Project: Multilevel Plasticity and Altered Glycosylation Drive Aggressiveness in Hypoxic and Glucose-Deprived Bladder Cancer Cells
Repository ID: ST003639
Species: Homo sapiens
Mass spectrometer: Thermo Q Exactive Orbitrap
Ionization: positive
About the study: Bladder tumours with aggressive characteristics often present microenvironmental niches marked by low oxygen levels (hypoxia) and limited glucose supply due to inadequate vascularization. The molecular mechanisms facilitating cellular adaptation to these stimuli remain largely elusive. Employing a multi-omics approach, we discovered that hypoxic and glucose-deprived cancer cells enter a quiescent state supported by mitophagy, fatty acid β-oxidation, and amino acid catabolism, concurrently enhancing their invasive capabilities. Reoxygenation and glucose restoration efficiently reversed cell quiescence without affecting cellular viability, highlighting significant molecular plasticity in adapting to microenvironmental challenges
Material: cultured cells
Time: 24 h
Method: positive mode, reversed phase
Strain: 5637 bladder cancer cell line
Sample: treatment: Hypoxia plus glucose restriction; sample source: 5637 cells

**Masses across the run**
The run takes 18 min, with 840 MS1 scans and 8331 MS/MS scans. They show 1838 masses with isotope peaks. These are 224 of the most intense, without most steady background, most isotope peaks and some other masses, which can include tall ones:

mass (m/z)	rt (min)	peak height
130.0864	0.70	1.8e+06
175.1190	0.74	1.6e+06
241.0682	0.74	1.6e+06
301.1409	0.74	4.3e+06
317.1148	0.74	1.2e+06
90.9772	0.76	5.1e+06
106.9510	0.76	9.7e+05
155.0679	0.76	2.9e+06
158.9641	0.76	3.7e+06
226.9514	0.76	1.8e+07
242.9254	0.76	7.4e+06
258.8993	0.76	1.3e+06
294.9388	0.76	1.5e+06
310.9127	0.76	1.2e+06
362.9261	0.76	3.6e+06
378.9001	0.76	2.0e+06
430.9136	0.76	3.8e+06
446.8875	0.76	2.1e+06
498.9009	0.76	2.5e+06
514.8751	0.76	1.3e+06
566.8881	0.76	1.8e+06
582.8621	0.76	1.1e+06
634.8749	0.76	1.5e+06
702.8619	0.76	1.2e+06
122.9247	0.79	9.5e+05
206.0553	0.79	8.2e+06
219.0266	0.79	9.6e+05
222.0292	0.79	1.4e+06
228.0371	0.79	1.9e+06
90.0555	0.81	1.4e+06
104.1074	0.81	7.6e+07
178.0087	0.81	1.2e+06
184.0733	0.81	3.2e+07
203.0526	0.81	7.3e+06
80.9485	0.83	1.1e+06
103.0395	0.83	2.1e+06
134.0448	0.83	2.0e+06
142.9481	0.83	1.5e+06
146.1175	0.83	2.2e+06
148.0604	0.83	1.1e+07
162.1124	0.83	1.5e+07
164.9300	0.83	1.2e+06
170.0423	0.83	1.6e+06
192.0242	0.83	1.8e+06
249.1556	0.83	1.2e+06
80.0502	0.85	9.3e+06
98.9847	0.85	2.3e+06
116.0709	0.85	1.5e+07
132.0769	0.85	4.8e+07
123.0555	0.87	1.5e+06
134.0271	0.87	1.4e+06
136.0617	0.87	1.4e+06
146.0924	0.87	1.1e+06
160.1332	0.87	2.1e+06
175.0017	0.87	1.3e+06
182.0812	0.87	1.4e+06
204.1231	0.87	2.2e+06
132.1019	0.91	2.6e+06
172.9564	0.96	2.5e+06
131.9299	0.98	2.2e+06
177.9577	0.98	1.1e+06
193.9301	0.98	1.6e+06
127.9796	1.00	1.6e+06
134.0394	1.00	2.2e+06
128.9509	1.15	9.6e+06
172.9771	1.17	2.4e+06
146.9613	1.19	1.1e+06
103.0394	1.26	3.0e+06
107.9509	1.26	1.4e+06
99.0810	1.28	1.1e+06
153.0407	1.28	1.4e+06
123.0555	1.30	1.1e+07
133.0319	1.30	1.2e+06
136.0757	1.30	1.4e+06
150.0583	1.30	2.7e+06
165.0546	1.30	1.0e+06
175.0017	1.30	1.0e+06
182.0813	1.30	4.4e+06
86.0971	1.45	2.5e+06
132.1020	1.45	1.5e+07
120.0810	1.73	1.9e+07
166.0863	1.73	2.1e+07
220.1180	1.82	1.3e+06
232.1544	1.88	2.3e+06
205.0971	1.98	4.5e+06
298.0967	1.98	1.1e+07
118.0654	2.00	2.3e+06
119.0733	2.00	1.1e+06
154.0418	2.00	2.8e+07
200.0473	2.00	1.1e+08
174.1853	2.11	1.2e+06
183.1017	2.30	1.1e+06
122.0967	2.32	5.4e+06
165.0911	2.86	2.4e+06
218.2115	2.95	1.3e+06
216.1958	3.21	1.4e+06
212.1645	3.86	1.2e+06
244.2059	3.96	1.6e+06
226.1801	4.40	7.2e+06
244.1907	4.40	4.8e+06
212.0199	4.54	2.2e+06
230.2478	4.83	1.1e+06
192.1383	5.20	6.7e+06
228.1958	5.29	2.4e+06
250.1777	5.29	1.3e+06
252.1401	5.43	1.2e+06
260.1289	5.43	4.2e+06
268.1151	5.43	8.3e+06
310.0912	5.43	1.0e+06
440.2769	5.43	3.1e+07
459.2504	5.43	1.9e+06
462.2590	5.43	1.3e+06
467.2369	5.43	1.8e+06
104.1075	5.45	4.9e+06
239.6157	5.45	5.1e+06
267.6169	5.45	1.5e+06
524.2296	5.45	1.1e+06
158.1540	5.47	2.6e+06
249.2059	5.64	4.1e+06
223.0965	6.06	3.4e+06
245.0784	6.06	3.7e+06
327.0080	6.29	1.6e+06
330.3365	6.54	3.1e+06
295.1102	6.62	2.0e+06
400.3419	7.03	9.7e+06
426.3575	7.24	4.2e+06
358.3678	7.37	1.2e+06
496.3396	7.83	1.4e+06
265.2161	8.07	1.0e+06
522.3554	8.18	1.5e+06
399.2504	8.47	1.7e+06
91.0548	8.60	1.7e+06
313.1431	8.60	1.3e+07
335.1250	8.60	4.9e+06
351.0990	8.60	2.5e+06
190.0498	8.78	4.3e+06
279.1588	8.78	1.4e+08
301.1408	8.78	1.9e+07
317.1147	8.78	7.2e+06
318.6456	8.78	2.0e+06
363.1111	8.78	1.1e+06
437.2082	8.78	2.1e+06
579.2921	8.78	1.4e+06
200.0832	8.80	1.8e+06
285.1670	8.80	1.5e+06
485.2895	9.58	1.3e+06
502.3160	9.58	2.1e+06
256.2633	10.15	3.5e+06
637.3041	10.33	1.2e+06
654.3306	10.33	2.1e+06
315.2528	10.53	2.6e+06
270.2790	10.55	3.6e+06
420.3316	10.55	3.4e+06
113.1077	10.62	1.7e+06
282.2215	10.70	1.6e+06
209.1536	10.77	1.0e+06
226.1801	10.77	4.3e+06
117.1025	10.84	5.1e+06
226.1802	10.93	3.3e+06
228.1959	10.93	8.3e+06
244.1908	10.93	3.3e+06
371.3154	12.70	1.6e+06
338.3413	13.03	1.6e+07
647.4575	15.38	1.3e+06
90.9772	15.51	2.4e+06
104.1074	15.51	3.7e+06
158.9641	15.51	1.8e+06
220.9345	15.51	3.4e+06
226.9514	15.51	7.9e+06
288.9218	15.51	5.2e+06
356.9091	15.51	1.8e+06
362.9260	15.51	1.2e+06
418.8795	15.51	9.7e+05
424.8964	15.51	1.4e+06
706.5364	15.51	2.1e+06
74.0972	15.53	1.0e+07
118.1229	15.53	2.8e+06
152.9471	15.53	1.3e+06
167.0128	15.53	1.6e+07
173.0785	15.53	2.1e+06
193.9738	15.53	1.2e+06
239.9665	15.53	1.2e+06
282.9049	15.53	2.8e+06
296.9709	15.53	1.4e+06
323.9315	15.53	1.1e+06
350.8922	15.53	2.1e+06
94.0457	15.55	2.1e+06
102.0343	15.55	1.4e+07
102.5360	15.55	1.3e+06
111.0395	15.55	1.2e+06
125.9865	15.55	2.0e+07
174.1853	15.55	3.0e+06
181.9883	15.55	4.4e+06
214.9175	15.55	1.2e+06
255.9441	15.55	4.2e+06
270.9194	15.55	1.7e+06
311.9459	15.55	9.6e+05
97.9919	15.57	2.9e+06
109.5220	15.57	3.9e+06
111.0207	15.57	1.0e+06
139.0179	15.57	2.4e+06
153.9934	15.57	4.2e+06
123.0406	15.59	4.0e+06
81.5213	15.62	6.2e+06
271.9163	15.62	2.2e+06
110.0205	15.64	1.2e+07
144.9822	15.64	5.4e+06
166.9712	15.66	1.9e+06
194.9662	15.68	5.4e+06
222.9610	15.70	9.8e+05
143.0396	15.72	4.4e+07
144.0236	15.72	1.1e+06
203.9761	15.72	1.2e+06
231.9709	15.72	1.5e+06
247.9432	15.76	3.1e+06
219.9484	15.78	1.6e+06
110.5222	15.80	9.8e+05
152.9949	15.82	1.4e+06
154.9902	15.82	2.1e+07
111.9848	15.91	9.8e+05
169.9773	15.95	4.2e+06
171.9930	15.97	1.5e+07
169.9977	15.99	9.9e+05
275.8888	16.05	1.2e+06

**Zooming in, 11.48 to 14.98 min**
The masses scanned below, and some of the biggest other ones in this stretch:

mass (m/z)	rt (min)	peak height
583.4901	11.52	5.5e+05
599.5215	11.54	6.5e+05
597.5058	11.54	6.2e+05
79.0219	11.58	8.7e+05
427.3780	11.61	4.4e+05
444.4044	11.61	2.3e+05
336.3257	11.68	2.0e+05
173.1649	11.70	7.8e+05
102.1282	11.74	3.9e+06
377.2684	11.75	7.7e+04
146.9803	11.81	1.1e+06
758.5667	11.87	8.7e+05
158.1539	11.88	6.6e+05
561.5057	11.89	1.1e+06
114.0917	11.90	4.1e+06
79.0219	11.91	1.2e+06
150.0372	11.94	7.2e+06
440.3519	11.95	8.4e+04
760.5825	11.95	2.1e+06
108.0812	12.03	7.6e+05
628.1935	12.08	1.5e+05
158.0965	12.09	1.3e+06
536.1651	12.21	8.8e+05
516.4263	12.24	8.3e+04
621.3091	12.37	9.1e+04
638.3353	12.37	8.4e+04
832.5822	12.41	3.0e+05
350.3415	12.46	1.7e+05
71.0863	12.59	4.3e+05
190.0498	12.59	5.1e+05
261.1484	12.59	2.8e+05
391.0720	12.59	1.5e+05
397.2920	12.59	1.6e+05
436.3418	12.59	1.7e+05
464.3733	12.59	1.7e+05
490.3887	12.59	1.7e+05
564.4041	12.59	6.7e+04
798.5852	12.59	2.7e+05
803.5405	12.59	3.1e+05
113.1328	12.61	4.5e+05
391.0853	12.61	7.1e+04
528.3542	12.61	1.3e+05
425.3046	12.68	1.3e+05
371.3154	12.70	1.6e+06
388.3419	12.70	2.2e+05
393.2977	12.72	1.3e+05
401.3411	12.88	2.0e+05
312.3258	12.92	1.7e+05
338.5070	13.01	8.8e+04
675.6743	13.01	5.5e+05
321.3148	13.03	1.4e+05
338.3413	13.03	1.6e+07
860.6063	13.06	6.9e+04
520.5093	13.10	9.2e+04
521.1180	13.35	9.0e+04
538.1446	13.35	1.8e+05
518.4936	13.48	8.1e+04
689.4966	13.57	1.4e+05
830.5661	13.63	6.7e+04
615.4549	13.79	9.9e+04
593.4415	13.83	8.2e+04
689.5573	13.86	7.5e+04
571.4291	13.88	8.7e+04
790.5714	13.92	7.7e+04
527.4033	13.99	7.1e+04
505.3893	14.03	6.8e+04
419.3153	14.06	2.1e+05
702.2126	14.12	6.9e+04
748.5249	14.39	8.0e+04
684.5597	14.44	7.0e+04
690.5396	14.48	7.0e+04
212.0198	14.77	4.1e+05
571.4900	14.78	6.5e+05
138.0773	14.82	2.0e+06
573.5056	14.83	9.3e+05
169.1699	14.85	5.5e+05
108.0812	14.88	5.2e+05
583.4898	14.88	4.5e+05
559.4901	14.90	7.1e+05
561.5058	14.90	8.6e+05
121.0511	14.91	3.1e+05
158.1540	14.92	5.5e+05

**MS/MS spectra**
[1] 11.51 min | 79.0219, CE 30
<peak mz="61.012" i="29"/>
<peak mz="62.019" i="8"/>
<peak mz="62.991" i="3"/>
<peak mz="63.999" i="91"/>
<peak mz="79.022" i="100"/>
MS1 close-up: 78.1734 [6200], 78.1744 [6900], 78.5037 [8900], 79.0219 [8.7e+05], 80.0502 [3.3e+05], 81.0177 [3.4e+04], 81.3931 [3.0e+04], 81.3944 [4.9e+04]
Tentative composition C2H7OS+. Estimated probability 0.90.
Annotated peaks: 61.012: C2H5S+ loss of H2O | 79.022: C2H7OS+ precursor
Chance of each structure for C2H6OS [M+H]+: Dimethyl sulfoxide, C[S+](C)[O-] (0.41) | 2-Mercaptoethanol, OCCS (0.04) | other (0.55)

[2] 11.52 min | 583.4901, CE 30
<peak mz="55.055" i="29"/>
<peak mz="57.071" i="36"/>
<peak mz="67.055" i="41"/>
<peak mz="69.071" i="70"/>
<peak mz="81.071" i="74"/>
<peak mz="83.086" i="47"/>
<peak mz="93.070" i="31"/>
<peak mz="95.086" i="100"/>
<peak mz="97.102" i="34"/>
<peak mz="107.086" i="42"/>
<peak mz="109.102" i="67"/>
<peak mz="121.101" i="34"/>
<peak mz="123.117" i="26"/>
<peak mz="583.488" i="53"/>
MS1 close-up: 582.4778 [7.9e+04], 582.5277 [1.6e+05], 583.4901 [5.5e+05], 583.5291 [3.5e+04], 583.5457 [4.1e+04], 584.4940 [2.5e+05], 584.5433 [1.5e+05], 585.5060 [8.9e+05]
Small ions: 123.117 C9H15+, 121.101 C9H13+, 109.102 C8H13+, 107.086 C8H11+, 97.102 C7H13+, 95.086 C7H11+, 93.070 C7H9+, 83.086 C6H11+, 81.071 C6H9+, 69.071 C5H9+, 67.055 C5H7+, 57.071 C4H9+, 55.055 C4H7+.

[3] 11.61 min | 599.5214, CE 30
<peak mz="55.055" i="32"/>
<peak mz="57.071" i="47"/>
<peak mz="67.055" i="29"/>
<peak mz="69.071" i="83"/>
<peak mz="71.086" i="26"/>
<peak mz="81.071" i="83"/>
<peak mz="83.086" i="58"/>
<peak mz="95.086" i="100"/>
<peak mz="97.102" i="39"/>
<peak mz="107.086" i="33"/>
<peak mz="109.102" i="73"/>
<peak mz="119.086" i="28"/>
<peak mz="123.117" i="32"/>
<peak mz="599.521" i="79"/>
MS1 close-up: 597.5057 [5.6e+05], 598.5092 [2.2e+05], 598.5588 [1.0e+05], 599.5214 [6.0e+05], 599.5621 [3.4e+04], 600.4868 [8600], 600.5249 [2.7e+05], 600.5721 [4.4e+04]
Small ions: 123.117 C9H15+, 119.086 C9H11+, 109.102 C8H13+, 107.086 C8H11+, 97.102 C7H13+, 95.086 C7H11+, 83.086 C6H11+, 81.071 C6H9+, 71.086 C5H11+, 69.071 C5H9+, 67.055 C5H7+, 57.071 C4H9+. Candidate ion formulas, none certain: C43H67O+ 0.09.

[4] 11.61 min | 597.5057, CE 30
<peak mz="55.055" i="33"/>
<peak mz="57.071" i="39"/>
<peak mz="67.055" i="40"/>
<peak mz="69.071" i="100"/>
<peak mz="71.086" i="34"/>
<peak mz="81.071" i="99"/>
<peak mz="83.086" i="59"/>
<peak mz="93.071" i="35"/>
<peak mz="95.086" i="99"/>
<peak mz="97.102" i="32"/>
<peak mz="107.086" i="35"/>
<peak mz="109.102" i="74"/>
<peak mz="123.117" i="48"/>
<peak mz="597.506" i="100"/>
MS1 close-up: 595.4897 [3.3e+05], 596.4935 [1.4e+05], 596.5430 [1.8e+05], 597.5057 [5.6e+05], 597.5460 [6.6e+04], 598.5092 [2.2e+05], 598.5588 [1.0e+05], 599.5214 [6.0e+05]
Small ions: 123.117 C9H15+, 109.102 C8H13+, 107.086 C8H11+, 97.102 C7H13+, 95.086 C7H11+, 93.071 C7H9+, 83.086 C6H11+, 81.071 C6H9+, 71.086 C5H11+, 69.071 C5H9+, 67.055 C5H7+, 57.071 C4H9+, 55.055 C4H7+.

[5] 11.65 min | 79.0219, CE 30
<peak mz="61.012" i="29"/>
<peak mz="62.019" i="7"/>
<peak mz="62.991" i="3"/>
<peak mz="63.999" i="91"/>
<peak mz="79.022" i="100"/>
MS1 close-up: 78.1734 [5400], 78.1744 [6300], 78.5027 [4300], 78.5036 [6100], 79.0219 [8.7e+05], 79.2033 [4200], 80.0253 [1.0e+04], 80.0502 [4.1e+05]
Tentative composition C2H7OS+. Estimated probability 0.90.
Annotated peaks: 61.012: C2H5S+ loss of H2O | 79.022: C2H7OS+ precursor
Chance of each structure for C2H6OS [M+H]+: Dimethyl sulfoxide, C[S+](C)[O-] (0.41) | 2-Mercaptoethanol, OCCS (0.04) | other (0.55)

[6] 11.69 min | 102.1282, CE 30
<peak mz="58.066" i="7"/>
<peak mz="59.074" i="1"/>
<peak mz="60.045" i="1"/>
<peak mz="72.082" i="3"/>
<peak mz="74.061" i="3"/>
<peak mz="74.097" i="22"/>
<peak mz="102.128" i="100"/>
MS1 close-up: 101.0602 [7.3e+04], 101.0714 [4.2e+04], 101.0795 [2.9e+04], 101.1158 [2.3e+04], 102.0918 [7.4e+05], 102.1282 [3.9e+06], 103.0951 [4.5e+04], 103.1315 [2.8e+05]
Likely Triethylamine, CCN(CC)CC (C6H15N, [M+H]+). Estimated probability 0.76. Likely class: Organonitrogen compounds.
Annotated peaks: 58.066: C3H8N+ loss of C3H8 | 72.082: C4H10N+ loss of C2H6 | 74.097: C4H12N+ loss of C2H4 | 102.128: C6H16N+ precursor
Chance of each structure for C6H15N [M+H]+: Triethylamine, CCN(CC)CC (0.76) | other (0.24)

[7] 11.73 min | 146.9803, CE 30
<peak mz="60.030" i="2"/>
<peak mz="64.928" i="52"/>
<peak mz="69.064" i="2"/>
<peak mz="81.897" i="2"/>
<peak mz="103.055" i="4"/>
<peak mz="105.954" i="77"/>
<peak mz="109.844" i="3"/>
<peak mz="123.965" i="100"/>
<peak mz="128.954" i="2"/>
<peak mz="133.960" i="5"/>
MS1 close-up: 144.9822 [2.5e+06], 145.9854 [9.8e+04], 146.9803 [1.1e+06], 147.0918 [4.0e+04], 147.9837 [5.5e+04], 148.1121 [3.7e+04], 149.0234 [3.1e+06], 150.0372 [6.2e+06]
Reads as inorganic or metal-containing ion. Estimated probability 0.80.

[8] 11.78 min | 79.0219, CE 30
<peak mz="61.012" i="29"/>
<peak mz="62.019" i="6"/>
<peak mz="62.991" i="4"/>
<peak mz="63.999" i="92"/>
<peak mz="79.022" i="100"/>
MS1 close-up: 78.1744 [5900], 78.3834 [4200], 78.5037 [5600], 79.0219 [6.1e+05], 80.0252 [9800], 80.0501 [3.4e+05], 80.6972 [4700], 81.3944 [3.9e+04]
Tentative composition C2H7OS+. Estimated probability 0.90.
Annotated peaks: 61.012: C2H5S+ loss of H2O | 62.991: CH3OS+ loss of CH4 | 79.022: C2H7OS+ precursor
Chance of each structure for C2H6OS [M+H]+: Dimethyl sulfoxide, C[S+](C)[O-] (0.41) | 2-Mercaptoethanol, OCCS (0.04) | other (0.55)

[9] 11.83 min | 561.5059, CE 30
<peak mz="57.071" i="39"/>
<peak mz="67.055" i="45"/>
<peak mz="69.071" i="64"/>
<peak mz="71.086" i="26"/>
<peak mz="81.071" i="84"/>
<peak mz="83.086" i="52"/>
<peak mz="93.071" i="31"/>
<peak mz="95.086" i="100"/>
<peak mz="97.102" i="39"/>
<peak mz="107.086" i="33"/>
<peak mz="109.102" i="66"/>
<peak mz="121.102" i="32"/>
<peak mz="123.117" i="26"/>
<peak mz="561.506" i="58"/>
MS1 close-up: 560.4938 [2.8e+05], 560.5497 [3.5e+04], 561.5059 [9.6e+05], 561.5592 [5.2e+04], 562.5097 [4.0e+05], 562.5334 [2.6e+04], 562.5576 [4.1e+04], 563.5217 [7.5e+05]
Small ions: 123.117 C9H15+, 121.102 C9H13+, 109.102 C8H13+, 107.086 C8H11+, 97.102 C7H13+, 95.086 C7H11+, 93.071 C7H9+, 83.086 C6H11+, 81.071 C6H9+, 71.086 C5H11+, 69.071 C5H9+, 67.055 C5H7+, 57.071 C4H9+. Candidate ion formulas, none certain: C37H69OS+ 0.42.

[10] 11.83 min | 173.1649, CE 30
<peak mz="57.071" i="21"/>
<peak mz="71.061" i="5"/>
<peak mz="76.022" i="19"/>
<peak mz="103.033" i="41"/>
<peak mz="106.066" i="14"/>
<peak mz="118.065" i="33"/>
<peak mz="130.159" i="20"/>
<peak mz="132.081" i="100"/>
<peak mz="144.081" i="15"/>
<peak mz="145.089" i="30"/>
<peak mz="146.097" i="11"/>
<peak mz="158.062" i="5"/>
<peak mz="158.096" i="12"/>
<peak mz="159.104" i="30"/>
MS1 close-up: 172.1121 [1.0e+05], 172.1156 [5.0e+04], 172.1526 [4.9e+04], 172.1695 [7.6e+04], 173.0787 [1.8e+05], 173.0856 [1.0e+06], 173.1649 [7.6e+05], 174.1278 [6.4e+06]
Tentative composition C9H21N2O+. This spectrum alone may not be enough to confirm it. Much of the strong signal is not assigned to this ion. The spectrum may be mixed.

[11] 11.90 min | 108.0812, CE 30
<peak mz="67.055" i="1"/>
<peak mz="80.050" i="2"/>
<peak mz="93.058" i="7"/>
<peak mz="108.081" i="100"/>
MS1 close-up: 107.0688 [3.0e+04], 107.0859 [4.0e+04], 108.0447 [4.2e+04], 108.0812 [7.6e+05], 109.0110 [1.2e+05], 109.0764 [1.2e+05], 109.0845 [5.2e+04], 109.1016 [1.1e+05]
C7H10N+; most likely C7H9N as [M+H]+. No structure assigned. Estimated probability 0.88.
Annotated peaks: 67.055: C5H7+ loss of C2H3N | 80.050: C5H6N+ loss of C2H4 | 93.058: C6H7N+• | 108.081: C7H10N+ precursor
Chance of each structure for C7H9N [M+H]+: 3-ethylpyridine, CCc1cccnc1 (0.37) | N-Methylaniline, CNc1ccccc1 (0.06) | 4-Methylaniline, Cc1ccc(N)cc1 (0.05) | other (0.52)

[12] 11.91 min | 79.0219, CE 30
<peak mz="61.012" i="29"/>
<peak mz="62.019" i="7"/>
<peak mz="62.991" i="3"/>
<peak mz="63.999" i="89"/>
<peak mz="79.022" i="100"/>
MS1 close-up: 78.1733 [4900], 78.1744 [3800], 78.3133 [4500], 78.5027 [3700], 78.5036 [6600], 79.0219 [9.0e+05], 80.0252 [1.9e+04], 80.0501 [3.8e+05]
Tentative composition C2H7OS+. Estimated probability 0.90.
Annotated peaks: 61.012: C2H5S+ loss of H2O | 79.022: C2H7OS+ precursor
Chance of each structure for C2H6OS [M+H]+: Dimethyl sulfoxide, C[S+](C)[O-] (0.41) | 2-Mercaptoethanol, OCCS (0.04) | other (0.55)

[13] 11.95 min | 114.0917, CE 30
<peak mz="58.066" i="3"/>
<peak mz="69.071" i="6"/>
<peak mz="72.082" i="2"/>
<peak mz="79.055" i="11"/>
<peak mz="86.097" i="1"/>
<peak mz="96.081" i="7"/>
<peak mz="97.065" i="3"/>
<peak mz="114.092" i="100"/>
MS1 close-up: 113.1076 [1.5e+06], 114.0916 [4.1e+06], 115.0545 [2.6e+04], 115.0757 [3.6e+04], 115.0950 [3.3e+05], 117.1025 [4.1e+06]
Ion formula C6H12NO+; adduct and structure open. Estimated probability 1.00.
Annotated peaks: 58.066: C3H8N+ loss of C3H4O | 69.071: C5H9+ loss of CH3NO | 72.082: C4H10N+ loss of C2H2O | 79.055: C6H7+ loss of H2O + NH3 | 86.097: C5H12N+ loss of CO | 96.081: C6H10N+ loss of H2O | 97.065: C6H9O+ loss of NH3 | 114.092: C6H12NO+ precursor

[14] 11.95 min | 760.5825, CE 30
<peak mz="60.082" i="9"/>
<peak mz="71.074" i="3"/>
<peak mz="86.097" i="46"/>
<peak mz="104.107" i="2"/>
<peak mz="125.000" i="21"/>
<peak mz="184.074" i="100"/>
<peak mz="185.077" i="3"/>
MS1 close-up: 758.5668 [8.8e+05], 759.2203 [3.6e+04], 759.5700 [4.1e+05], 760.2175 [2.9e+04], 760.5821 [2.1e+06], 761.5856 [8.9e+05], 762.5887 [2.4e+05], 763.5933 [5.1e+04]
Level 3: PC 34:1 | C42H82NO8P | [M+H]+.
Annotated peaks: 60.082: C3H10N+ | 86.097: C5H12N+ | 125.000: C2H6O4P+ | 184.074: C5H15NO4P+

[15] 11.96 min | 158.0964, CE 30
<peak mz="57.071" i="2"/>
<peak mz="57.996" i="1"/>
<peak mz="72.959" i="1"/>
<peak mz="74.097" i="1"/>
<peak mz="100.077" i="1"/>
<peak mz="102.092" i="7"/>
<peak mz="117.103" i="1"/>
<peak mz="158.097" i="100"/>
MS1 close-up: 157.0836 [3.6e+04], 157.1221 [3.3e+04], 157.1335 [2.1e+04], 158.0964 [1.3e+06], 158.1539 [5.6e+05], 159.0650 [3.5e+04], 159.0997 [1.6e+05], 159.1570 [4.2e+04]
Tentative composition C11H12N+. This scan alone may not settle the call.

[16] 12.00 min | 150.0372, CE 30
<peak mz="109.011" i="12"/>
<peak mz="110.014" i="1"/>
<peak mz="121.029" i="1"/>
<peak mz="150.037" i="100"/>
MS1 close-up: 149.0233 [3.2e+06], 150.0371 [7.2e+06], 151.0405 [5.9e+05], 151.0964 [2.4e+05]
Ion formula C8H8NS+; adduct and structure open. Estimated probability 1.00.
Annotated peaks: 109.011: C6H5S+ loss of C2H3N | 150.037: C8H8NS+ precursor

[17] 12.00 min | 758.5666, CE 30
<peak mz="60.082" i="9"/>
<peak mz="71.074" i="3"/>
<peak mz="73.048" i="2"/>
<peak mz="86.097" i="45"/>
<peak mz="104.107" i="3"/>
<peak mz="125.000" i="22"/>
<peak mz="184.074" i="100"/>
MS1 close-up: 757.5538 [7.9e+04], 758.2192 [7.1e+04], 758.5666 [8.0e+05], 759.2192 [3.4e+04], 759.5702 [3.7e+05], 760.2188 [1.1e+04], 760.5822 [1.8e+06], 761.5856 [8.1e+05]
phosphatidylcholine; PC 34:2; C42H80NO8P; [M+H]+. Only the total of carbons and double bonds is known.
Annotated peaks: 60.082: C3H10N+ | 86.097: C5H12N+ | 125.000: C2H6O4P+ | 184.074: C5H15NO4P+

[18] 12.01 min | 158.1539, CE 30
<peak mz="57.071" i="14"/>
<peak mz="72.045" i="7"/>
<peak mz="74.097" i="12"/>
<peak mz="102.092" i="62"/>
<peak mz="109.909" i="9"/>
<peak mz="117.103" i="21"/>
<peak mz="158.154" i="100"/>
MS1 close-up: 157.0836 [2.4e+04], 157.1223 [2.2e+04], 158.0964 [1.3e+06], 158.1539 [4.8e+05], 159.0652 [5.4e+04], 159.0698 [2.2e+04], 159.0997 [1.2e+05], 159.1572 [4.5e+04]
C9H20NO+; most likely C9H19NO as [M+H]+. No structure assigned. Estimated probability 0.96.
Annotated peaks: 57.071: C4H9+ | 72.045: C3H6NO+ loss of C6H14 | 74.097: C4H12N+ loss of C5H8O | 102.092: C5H12NO+ loss of C4H8 | 158.154: C9H20NO+ precursor
Chance of each structure for C9H19NO [M+H]+: isovaleryl diethylamide, CCN(CC)C(=O)CC(C)C (0.09) | N,N-diethylpentanamide, CCCCC(=O)N(CC)CC (0.04) | N-(2-methylpropyl)pentanamide, CCCCC(=O)NCC(C)C (0.03) | other (0.84)

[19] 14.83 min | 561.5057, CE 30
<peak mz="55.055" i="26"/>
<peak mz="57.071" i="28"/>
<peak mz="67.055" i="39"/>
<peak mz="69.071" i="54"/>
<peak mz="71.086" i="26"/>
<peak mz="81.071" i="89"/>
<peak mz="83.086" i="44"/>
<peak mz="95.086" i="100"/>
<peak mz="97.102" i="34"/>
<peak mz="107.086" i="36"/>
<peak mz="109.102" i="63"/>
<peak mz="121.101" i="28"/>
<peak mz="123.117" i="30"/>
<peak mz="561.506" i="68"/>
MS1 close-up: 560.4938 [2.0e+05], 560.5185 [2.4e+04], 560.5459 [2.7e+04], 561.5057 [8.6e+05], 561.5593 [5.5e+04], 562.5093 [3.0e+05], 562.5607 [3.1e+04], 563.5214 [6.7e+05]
Small ions: 123.117 C9H15+, 121.101 C9H13+, 109.102 C8H13+, 107.086 C8H11+, 97.102 C7H13+, 95.086 C7H11+, 83.086 C6H11+, 81.071 C6H9+, 71.086 C5H11+, 69.071 C5H9+, 67.055 C5H7+, 57.071 C4H9+, 55.055 C4H7+. Candidate ion formulas, none certain: C37H69OS+ 0.34.

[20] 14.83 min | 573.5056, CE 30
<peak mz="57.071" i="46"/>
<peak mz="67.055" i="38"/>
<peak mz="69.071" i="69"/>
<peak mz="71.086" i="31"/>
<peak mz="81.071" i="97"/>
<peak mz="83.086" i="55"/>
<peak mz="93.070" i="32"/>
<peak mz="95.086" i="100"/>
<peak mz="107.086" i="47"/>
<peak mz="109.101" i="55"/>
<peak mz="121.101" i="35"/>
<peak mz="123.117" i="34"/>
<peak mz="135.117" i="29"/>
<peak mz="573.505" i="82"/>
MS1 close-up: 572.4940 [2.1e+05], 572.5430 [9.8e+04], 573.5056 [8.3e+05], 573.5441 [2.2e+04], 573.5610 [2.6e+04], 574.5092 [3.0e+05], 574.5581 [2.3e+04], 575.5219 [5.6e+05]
Small ions: 135.117 C10H15+, 123.117 C9H15+, 121.101 C9H13+, 109.101 C8H13+, 107.086 C8H11+, 95.086 C7H11+, 93.070 C7H9+, 83.086 C6H11+, 81.071 C6H9+, 71.086 C5H11+, 69.071 C5H9+, 67.055 C5H7+, 57.071 C4H9+. Candidate ion formulas, none certain: C41H65O+ 0.29.

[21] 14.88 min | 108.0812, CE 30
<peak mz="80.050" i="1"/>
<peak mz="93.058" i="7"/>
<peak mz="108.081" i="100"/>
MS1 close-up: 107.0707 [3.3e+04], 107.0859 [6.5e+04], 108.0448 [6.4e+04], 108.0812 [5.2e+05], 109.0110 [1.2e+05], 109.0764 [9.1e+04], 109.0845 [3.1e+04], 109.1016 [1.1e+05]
C7H10N+; most likely C7H9N as [M+H]+. No structure assigned. Estimated probability 0.87.
Annotated peaks: 80.050: C5H6N+ loss of C2H4 | 93.058: C6H7N+• | 108.081: C7H10N+ precursor
Chance of each structure for C7H9N [M+H]+: 3-ethylpyridine, CCc1cccnc1 (0.37) | N-Methylaniline, CNc1ccccc1 (0.06) | 4-Methylaniline, Cc1ccc(N)cc1 (0.05) | other (0.52)

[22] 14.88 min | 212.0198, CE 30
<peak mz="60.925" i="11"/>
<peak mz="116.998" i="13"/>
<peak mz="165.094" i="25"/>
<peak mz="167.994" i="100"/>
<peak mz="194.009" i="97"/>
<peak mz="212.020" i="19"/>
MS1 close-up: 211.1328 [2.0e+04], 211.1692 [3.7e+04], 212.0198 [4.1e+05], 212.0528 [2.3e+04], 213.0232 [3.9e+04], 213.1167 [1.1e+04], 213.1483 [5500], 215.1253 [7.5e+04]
C9H10NOS2+; most likely C9H9NOS2 as [M+H]+. No structure assigned. Estimated probability 0.76.
Annotated peaks: 167.994: C7H6NS2+ loss of C2H4O | 194.009: C9H8NS2+ loss of H2O | 212.020: C9H10NOS2+ precursor
Chance of each structure for C9H9NOS2 [M+H]+: 2-(1,3-benzothiazol-2-ylsulfanyl)ethanol, OCCSc1nc2ccccc2s1 (0.10) | other (0.90)

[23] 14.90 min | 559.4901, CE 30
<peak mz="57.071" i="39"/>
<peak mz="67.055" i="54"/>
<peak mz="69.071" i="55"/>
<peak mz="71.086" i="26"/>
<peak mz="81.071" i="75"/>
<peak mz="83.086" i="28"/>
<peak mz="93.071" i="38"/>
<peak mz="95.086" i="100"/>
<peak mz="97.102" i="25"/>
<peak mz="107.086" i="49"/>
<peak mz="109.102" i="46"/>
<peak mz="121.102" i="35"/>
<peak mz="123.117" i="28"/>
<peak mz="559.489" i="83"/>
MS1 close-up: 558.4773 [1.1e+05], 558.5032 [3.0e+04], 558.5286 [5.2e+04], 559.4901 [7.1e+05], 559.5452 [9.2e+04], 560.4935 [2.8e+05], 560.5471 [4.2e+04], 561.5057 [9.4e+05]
Small ions: 123.117 C9H15+, 121.102 C9H13+, 109.102 C8H13+, 107.086 C8H11+, 97.102 C7H13+, 95.086 C7H11+, 93.071 C7H9+, 83.086 C6H11+, 81.071 C6H9+, 71.086 C5H11+, 69.071 C5H9+, 67.055 C5H7+.

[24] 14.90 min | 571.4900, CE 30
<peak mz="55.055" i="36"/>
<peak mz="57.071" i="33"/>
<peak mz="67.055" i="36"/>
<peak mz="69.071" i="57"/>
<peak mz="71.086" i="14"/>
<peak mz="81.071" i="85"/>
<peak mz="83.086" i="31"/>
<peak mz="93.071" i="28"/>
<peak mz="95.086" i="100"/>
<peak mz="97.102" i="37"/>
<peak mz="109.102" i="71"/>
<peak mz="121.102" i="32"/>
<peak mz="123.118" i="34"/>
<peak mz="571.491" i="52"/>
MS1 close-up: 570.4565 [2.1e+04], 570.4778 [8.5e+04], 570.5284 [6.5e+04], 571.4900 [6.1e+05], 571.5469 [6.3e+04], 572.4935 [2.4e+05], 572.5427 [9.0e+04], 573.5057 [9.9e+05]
Small ions: 123.118 C9H15+, 121.102 C9H13+, 109.102 C8H13+, 97.102 C7H13+, 95.086 C7H11+, 93.071 C7H9+, 83.086 C6H11+, 81.071 C6H9+, 71.086 C5H11+, 69.071 C5H9+, 67.055 C5H7+, 57.071 C4H9+, 55.055 C4H7+.

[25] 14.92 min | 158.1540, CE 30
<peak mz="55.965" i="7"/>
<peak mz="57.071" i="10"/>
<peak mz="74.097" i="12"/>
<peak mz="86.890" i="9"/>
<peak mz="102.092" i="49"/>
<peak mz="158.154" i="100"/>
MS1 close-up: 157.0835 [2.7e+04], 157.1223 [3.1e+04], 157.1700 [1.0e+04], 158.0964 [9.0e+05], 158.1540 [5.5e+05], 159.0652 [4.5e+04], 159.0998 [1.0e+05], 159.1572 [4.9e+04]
C9H20NO+; most likely C9H19NO as [M+H]+. No structure assigned. Estimated probability 0.86. The spectrum may be mixed.
Annotated peaks: 57.071: C4H9+ | 74.097: C4H12N+ loss of C5H8O | 102.092: C5H12NO+ loss of C4H8 | 158.154: C9H20NO+ precursor
Chance of each structure for C9H19NO [M+H]+: N,N-dibutylformamide, CCCCN(C=O)CCCC (0.14) | other (0.86)

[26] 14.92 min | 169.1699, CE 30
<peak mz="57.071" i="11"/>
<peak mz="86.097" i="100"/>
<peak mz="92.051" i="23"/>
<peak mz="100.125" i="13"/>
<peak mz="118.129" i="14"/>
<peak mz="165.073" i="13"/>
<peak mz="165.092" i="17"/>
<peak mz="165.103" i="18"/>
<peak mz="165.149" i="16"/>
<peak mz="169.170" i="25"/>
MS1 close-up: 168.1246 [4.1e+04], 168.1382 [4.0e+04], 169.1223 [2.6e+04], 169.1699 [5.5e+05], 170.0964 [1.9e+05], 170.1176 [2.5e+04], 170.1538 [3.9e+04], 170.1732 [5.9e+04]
C10H21N2+; most likely C10H20N2 as [M+H]+. No structure assigned. Estimated probability 0.78.
Annotated peaks: 57.071: C4H9+ | 86.097: C5H12N+ loss of C5H9N | 169.170: C10H21N2+ precursor

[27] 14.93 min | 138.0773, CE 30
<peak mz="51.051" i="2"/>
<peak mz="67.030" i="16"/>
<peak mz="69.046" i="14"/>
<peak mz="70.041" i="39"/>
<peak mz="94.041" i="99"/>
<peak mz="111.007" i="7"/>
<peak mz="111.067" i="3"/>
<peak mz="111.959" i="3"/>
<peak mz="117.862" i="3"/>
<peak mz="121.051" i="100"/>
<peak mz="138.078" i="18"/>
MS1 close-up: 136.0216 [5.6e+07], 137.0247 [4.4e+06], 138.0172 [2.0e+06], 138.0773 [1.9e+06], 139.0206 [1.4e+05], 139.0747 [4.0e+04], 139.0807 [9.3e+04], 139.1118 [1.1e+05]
C5H8N5+; most likely C5H7N5 as [M+H]+. No structure assigned. Estimated probability 0.73. The spectrum may be mixed.
Annotated peaks: 67.030: C3H3N2+ loss of C2H5N3 | 69.046: C3H5N2+ loss of C2H3N3 | 94.041: C4H4N3+ loss of CH4N2 | 121.051: C5H5N4+ loss of NH3 | 138.078: C5H8N5+ precursor

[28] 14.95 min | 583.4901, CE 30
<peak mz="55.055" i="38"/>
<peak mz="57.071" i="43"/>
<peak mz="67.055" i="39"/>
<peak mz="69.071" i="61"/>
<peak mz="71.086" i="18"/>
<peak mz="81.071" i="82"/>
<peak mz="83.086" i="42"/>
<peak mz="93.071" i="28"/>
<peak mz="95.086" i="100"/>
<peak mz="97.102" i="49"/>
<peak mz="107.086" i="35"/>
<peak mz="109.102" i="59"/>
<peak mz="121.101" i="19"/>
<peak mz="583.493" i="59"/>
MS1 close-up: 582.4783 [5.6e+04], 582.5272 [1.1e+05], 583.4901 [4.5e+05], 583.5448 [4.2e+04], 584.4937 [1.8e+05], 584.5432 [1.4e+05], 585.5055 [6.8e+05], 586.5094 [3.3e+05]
Small ions: 121.101 C9H13+, 109.102 C8H13+, 107.086 C8H11+, 97.102 C7H13+, 95.086 C7H11+, 93.071 C7H9+, 83.086 C6H11+, 81.071 C6H9+, 71.086 C5H11+, 69.071 C5H9+, 67.055 C5H7+, 57.071 C4H9+, 55.055 C4H7+.

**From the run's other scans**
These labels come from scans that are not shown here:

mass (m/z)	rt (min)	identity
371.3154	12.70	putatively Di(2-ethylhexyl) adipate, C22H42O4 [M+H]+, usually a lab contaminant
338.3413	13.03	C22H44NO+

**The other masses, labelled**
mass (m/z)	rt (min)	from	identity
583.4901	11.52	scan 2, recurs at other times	unlabelled (perhaps background, or a peak's tail)
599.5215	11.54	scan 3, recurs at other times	unlabelled (perhaps background, or a peak's tail)
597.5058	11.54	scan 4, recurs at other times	unlabelled (perhaps background, or a peak's tail)
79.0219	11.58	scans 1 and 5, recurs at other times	tentatively C2H7OS+ (perhaps background, or a peak's tail)
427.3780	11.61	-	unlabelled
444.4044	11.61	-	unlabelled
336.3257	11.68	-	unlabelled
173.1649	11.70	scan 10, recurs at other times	tentatively C9H21N2O+ (the spectrum may be mixed) (perhaps background, or a peak's tail)
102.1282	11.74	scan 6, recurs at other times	likely Triethylamine, C6H15N [M+H]+, usually a lab contaminant (perhaps background, or a peak's tail)
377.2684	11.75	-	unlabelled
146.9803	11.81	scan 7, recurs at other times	probably an inorganic or metal-containing ion (perhaps background, or a peak's tail)
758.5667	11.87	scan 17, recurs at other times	PC 34:2, C42H80NO8P [M+H]+ (perhaps background, or a peak's tail)
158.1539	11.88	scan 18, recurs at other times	probably C9H19NO [M+H]+ (perhaps background, or a peak's tail)
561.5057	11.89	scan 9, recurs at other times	unlabelled (perhaps background, or a peak's tail)
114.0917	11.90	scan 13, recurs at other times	C6H12NO+ (perhaps background, or a peak's tail)
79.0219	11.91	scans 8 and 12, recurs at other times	tentatively C2H7OS+ (perhaps background, or a peak's tail)
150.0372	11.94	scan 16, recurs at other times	C8H8NS+ (perhaps background, or a peak's tail)
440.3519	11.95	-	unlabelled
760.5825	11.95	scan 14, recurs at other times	PC 34:1, C42H82NO8P [M+H]+ (perhaps background, or a peak's tail)
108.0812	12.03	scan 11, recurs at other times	probably C7H9N [M+H]+ (perhaps background, or a peak's tail)
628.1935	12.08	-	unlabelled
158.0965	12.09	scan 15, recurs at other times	tentatively C11H12N+ (perhaps background, or a peak's tail)
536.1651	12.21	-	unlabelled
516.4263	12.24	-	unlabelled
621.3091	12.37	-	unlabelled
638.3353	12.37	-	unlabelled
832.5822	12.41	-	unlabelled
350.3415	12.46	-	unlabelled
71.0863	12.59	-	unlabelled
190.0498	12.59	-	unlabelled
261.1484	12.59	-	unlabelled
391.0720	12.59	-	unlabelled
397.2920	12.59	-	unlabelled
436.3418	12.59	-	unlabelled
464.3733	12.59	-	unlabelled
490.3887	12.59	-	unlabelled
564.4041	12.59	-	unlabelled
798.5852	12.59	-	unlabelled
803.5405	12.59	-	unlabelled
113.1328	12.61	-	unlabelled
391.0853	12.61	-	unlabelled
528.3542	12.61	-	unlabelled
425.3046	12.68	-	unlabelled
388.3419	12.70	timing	probably [M+NH4]+ of the molecule that gives 371.3154 (putatively Di(2-ethylhexyl) adipate), usually a lab contaminant
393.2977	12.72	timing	probably [M+Na]+ of the molecule that gives 371.3154 (putatively Di(2-ethylhexyl) adipate), usually a lab contaminant
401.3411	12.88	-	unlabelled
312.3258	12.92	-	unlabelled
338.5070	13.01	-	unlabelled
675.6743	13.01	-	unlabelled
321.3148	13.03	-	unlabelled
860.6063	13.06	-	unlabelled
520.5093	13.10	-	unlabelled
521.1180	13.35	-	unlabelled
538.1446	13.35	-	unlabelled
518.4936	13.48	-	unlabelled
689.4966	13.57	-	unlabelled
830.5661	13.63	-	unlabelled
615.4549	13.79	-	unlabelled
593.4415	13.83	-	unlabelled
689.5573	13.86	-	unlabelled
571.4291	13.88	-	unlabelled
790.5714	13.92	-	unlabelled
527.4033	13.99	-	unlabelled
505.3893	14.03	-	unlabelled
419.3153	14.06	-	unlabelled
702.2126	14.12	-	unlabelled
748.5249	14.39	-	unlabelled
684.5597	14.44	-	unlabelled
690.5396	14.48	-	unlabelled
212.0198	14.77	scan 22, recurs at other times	probably C9H9NOS2 [M+H]+ (perhaps background, or a peak's tail)
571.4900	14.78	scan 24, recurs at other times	unlabelled (perhaps background, or a peak's tail)
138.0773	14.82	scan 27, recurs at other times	probably C5H7N5 [M+H]+ (the spectrum may be mixed) (perhaps background, or a peak's tail)
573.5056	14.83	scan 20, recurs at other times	unlabelled (perhaps background, or a peak's tail)
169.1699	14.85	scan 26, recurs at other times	probably C10H20N2 [M+H]+ (perhaps background, or a peak's tail)
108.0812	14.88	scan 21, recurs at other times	probably C7H9N [M+H]+ (perhaps background, or a peak's tail)
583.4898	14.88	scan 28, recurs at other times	unlabelled (perhaps background, or a peak's tail)
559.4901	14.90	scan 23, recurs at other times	unlabelled (perhaps background, or a peak's tail)
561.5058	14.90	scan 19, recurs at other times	unlabelled (perhaps background, or a peak's tail)
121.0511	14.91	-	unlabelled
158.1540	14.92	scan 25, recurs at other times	probably C9H19NO [M+H]+ (the spectrum may be mixed) (perhaps background, or a peak's tail)

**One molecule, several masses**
- At 12.70 min, 3 masses probably come from one molecule, putatively Di(2-ethylhexyl) adipate (C22H42O4), usually a lab contaminant: 371.3154 [M+H]+, 393.2977 [M+Na]+ and 388.3419 [M+NH4]+.